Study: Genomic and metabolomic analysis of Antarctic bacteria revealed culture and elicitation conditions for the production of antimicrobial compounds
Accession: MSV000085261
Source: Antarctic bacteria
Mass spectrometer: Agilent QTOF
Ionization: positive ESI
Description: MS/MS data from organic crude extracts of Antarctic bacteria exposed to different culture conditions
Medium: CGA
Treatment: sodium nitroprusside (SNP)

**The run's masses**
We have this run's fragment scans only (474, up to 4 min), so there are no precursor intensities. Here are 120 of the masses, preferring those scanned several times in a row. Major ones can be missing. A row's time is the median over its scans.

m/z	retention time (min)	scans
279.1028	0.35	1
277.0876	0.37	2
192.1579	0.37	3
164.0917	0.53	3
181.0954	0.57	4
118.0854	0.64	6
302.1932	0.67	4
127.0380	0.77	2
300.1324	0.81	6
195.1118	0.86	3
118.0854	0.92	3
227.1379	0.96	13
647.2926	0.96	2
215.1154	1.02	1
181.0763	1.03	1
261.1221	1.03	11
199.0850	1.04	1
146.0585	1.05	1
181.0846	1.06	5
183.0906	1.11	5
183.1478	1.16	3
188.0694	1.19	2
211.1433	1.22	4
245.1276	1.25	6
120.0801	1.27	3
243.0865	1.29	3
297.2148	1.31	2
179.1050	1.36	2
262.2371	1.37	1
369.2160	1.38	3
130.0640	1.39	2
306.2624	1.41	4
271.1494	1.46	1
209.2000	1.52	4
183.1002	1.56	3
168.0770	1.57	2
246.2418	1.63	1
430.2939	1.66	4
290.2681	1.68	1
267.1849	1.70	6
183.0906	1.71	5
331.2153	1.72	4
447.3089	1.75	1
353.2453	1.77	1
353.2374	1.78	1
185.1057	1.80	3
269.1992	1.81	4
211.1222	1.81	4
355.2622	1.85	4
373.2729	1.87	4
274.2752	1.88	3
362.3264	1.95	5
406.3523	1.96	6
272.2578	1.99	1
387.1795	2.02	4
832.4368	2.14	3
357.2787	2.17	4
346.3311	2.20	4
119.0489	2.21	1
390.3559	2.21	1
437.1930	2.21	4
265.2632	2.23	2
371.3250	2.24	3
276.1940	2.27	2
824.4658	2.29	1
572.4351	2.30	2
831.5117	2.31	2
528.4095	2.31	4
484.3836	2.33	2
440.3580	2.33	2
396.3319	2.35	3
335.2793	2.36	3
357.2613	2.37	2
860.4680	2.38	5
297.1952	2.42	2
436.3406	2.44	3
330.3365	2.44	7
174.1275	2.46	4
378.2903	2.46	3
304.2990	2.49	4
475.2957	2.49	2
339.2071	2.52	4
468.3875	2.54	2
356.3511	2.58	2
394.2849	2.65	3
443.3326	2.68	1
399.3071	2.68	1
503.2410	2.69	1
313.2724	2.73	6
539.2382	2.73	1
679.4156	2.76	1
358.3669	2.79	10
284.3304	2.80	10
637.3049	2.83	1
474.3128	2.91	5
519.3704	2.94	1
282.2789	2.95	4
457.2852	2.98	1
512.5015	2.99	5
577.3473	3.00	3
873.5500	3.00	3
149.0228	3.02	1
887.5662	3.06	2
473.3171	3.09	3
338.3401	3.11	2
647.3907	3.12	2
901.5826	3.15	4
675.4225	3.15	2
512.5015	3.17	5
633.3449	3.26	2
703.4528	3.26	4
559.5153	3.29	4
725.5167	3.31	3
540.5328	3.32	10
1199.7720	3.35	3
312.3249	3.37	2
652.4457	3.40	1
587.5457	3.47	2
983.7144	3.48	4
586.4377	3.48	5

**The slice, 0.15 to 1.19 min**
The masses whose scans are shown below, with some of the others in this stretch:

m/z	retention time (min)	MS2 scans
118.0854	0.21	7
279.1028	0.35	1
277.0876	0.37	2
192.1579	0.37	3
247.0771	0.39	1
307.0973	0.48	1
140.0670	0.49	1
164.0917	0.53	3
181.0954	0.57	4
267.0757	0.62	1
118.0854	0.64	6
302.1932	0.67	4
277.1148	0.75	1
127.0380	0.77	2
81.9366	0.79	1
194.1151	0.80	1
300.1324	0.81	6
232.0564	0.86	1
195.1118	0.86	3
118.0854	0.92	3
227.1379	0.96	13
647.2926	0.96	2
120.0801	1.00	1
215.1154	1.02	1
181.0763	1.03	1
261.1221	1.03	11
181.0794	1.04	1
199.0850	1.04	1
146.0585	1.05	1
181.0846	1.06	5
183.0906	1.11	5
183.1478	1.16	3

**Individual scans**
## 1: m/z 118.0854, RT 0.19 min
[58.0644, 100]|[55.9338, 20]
Composition C5H12NO2+; not identified further. Confidence 0.97. Class: Carboxylic acids and derivatives.

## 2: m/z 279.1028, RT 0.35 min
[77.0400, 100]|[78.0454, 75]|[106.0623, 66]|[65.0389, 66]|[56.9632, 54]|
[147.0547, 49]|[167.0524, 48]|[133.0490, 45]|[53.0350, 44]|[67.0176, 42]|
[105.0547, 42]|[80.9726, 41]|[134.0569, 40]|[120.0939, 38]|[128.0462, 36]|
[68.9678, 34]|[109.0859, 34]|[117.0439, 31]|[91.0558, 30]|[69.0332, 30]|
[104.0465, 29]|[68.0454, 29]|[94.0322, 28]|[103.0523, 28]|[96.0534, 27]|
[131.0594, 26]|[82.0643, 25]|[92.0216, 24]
Fragments with one fitting formula: 65.0389 C5H5+.

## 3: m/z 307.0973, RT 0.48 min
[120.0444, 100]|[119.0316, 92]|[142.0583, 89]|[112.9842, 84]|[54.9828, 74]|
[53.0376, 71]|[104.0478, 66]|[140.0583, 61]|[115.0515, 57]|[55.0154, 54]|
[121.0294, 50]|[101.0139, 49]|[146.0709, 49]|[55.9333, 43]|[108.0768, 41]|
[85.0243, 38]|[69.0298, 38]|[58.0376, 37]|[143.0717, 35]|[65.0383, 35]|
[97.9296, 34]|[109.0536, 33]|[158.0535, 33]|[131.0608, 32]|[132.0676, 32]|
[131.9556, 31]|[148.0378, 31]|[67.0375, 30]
Unknown.

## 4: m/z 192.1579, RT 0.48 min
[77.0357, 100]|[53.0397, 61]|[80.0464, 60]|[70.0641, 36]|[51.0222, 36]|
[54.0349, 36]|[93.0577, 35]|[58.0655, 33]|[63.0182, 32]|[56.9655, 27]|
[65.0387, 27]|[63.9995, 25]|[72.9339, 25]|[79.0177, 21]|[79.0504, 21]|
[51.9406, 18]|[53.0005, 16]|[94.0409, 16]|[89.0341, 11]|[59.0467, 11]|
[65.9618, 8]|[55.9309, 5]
Tentative composition C9H22NO3+. This scan alone may not settle the call.

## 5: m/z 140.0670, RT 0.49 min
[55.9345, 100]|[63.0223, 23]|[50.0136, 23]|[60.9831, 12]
Composition C5H11NNaO2+; not identified further. This ion alone may not settle the call. Much of the strong signal is not assigned to this ion.

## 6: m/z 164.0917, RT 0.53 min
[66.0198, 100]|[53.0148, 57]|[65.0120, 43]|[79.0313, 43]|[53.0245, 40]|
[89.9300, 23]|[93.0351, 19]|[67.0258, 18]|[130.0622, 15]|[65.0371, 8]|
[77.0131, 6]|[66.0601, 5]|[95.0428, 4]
Likely 6-dimethylaminopurine, CN(C)c1ncnc2nc[nH]c12 (C7H9N5, [M+H]+). Confidence 0.85.
Candidates for C7H9N5 [M+H]+, with the chance of each:
6-dimethylaminopurine, CN(C)c1ncnc2nc[nH]c12: 0.85
something else: 0.15

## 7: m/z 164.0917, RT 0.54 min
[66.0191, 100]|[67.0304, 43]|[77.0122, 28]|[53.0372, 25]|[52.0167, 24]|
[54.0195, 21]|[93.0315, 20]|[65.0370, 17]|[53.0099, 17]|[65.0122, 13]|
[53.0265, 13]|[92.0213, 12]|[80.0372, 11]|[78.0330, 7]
Likely formula C7H9N5 ([M+H]+, ion C7H10N5+). Confidence 0.97.
Candidates for C7H9N5 [M+H]+, with the chance of each:
6-dimethylaminopurine, CN(C)c1ncnc2nc[nH]c12: 0.44
N,N-dimethylpurin-4-amine, CN(C)C12N=CN=CC1=NC=N2: 0.05
something else: 0.51

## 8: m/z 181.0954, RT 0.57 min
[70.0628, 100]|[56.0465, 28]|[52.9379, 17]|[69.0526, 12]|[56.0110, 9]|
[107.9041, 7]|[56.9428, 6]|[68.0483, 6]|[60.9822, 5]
Composition C9H13N2O2+; not identified further. This scan alone may not settle the call. Much of the strong signal is not assigned to this ion.

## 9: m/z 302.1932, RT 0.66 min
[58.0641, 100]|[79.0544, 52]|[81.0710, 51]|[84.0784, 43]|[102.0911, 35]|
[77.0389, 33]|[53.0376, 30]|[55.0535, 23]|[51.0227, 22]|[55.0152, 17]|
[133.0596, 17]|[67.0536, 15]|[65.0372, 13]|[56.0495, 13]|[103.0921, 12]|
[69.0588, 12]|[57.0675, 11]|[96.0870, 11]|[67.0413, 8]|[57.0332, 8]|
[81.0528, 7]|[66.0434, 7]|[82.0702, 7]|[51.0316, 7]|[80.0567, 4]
Assigned product ions: 81.0710 C6H9+, 79.0544 C6H7+, 58.0641 C3H8N+. Likely formula C15H27NO5 ([M+H]+, ion C15H28NO5+). Confidence 0.79.
Candidates for C15H27NO5 [M+H]+, with the chance of each:
CC1(C)CC(OC(=O)CCC(=O)O)CC(C)(C)N1CCO: 0.11
CC1(C)CC(O)CC(C)(C)N1CCOC(=O)CCC(=O)O: 0.04
something else: 0.85

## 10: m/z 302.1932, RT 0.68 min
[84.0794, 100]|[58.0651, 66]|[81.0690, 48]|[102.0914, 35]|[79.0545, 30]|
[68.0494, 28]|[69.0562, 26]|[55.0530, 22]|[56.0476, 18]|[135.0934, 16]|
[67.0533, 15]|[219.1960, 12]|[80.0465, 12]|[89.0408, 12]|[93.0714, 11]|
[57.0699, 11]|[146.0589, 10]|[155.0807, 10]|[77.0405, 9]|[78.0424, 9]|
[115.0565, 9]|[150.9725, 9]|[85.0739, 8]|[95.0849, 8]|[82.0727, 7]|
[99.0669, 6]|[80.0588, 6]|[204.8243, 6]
Fragment formulas: 84.0794 C5H10N+, 81.0690 C6H9+, 58.0651 C3H8N+. Likely formula C15H27NO5 ([M+H]+, ion C15H28NO5+). Confidence 0.78.
Candidates for C15H27NO5 [M+H]+, with the chance of each:
CC1(C)CC(OC(=O)CCC(=O)O)CC(C)(C)N1CCO: 0.11
CC1(C)CC(O)CC(C)(C)N1CCOC(=O)CCC(=O)O: 0.04
something else: 0.85

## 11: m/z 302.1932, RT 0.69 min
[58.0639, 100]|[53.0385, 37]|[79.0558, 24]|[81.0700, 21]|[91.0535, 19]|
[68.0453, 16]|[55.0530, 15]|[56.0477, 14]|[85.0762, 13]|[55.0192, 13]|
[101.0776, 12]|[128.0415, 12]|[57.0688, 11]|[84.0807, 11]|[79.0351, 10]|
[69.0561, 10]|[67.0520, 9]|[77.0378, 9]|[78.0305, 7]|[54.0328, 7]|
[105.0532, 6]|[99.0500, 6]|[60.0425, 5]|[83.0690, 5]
Likely formula C15H27NO5 ([M+H]+, ion C15H28NO5+). Confidence 0.76.
Candidates for C15H27NO5 [M+H]+, with the chance of each:
CC1(C)CC(OC(=O)CCC(=O)O)CC(C)(C)N1CCO: 0.11
CC1(C)CC(O)CC(C)(C)N1CCOC(=O)CCC(=O)O: 0.04
something else: 0.85

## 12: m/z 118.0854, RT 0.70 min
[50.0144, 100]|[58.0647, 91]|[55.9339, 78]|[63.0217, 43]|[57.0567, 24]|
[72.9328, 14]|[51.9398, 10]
Tentative composition C5H12NO2+. Confidence 0.89. Class: Carboxylic acids and derivatives.

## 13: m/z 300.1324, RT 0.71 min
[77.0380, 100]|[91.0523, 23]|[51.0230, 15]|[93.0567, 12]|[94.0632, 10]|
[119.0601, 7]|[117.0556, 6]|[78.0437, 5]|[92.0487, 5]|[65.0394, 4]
Likely formula C16H17N3O3 ([M+H]+, ion C16H18N3O3+). Confidence 0.78.

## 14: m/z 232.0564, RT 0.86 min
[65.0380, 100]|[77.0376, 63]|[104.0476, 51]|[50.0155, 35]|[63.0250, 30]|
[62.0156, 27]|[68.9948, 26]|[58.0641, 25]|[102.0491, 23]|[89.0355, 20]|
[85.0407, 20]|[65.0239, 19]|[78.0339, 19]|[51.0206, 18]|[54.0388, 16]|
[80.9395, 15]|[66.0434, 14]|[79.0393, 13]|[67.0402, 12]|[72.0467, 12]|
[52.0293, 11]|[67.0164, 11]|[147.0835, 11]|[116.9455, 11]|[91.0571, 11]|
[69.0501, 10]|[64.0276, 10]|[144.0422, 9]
Fragments with one fitting formula: 85.0407 C3H5N2O+, 78.0339 C5H4N+, 58.0641 C3H8N+.

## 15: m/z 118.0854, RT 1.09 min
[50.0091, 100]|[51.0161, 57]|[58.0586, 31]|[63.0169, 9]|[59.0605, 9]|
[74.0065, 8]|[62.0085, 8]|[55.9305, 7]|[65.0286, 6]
Composition C5H12NO2+; not identified further. This scan alone may not settle the call. Much of the strong signal is not assigned to this ion.

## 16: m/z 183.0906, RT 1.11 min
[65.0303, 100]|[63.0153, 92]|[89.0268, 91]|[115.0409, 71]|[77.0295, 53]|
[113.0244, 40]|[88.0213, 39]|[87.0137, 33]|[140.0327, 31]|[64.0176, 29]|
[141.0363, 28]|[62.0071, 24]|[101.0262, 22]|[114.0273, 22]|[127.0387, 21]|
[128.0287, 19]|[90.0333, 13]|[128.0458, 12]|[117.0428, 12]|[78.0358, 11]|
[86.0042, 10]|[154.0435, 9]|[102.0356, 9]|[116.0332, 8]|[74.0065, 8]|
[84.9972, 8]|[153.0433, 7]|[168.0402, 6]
Tentative composition C12H11N2+. This scan alone may not settle the call. Much of the strong signal is not assigned to this ion.

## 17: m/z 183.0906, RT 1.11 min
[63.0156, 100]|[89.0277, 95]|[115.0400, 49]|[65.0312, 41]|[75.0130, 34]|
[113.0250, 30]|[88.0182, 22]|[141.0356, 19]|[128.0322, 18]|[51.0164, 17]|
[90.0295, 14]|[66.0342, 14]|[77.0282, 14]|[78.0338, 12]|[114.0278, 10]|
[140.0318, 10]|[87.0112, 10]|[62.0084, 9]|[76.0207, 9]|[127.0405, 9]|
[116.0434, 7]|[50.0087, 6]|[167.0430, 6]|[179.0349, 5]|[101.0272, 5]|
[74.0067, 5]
Tentative composition C12H11N2+. This scan alone may not settle the call. Much of the strong signal is not assigned to this ion.

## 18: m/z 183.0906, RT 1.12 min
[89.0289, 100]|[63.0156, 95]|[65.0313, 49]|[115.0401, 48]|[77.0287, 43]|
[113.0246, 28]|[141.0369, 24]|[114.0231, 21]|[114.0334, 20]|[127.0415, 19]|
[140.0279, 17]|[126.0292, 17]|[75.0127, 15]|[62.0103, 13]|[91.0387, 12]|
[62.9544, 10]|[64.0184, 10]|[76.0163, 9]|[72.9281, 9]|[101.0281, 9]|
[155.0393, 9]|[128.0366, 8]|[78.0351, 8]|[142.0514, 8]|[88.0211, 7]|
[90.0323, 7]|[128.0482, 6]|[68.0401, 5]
Tentative composition C12H11N2+. This scan alone may not settle the call. Much of the strong signal is not assigned to this ion.

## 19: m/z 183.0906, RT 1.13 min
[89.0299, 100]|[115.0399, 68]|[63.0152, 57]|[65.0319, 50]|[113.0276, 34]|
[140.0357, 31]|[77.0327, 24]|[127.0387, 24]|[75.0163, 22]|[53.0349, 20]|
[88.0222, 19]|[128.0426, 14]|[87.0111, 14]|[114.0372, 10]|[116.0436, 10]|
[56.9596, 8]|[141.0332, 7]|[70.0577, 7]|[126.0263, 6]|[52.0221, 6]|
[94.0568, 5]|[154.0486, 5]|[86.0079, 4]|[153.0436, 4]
Tentative composition C12H11N2+. This scan alone may not settle the call. Much of the strong signal is not assigned to this ion.

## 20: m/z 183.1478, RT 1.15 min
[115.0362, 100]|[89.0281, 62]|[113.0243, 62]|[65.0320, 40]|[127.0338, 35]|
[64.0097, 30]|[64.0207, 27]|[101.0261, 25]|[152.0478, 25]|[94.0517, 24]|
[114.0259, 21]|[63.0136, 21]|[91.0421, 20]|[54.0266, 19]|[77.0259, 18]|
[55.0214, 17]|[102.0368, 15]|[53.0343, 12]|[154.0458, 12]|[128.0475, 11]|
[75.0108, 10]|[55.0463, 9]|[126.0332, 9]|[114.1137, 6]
Tentative composition C10H19N2O+. This scan alone may not settle the call. Much of the strong signal is not assigned to this ion.

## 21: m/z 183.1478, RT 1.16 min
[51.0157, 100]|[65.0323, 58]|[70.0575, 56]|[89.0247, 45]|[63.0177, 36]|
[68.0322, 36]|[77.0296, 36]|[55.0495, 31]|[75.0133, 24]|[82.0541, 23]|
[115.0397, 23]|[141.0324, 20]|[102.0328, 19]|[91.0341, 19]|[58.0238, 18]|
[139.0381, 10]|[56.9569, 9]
Tentative composition C10H19N2O+. This scan alone may not settle the call. Much of the strong signal is not assigned to this ion.

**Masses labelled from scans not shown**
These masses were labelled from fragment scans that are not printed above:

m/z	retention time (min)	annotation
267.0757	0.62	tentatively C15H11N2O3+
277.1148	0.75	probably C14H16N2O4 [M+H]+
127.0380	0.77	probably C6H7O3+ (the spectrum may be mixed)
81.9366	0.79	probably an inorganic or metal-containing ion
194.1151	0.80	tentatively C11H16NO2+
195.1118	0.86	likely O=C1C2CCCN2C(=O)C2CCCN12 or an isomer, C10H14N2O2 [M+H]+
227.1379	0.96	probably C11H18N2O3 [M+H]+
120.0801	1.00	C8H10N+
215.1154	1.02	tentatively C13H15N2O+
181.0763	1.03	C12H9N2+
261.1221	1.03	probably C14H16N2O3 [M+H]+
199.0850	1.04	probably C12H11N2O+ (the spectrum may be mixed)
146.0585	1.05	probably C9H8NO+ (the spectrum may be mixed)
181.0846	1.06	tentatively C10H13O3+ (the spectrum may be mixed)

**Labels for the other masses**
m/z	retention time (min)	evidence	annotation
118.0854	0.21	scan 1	C5H12NO2+
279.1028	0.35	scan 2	unassigned
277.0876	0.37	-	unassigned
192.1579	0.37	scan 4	tentatively C9H22NO3+
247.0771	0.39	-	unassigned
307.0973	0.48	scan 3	unassigned
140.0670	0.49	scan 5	probably C5H11NNaO2+ (the spectrum may be mixed)
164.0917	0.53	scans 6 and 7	likely 6-dimethylaminopurine, C7H9N5 [M+H]+
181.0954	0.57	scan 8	probably C9H13N2O2+ (the spectrum may be mixed)
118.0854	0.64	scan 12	tentatively C5H12NO2+
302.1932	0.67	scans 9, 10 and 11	probably C15H27NO5 [M+H]+
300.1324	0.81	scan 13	probably C16H17N3O3 [M+H]+
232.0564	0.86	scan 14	unassigned
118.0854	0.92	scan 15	probably C5H12NO2+ (the spectrum may be mixed)
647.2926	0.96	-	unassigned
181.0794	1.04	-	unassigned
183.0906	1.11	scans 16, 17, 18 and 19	tentatively C12H11N2+ (the spectrum may be mixed)
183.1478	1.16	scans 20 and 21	tentatively C10H19N2O+ (the spectrum may be mixed)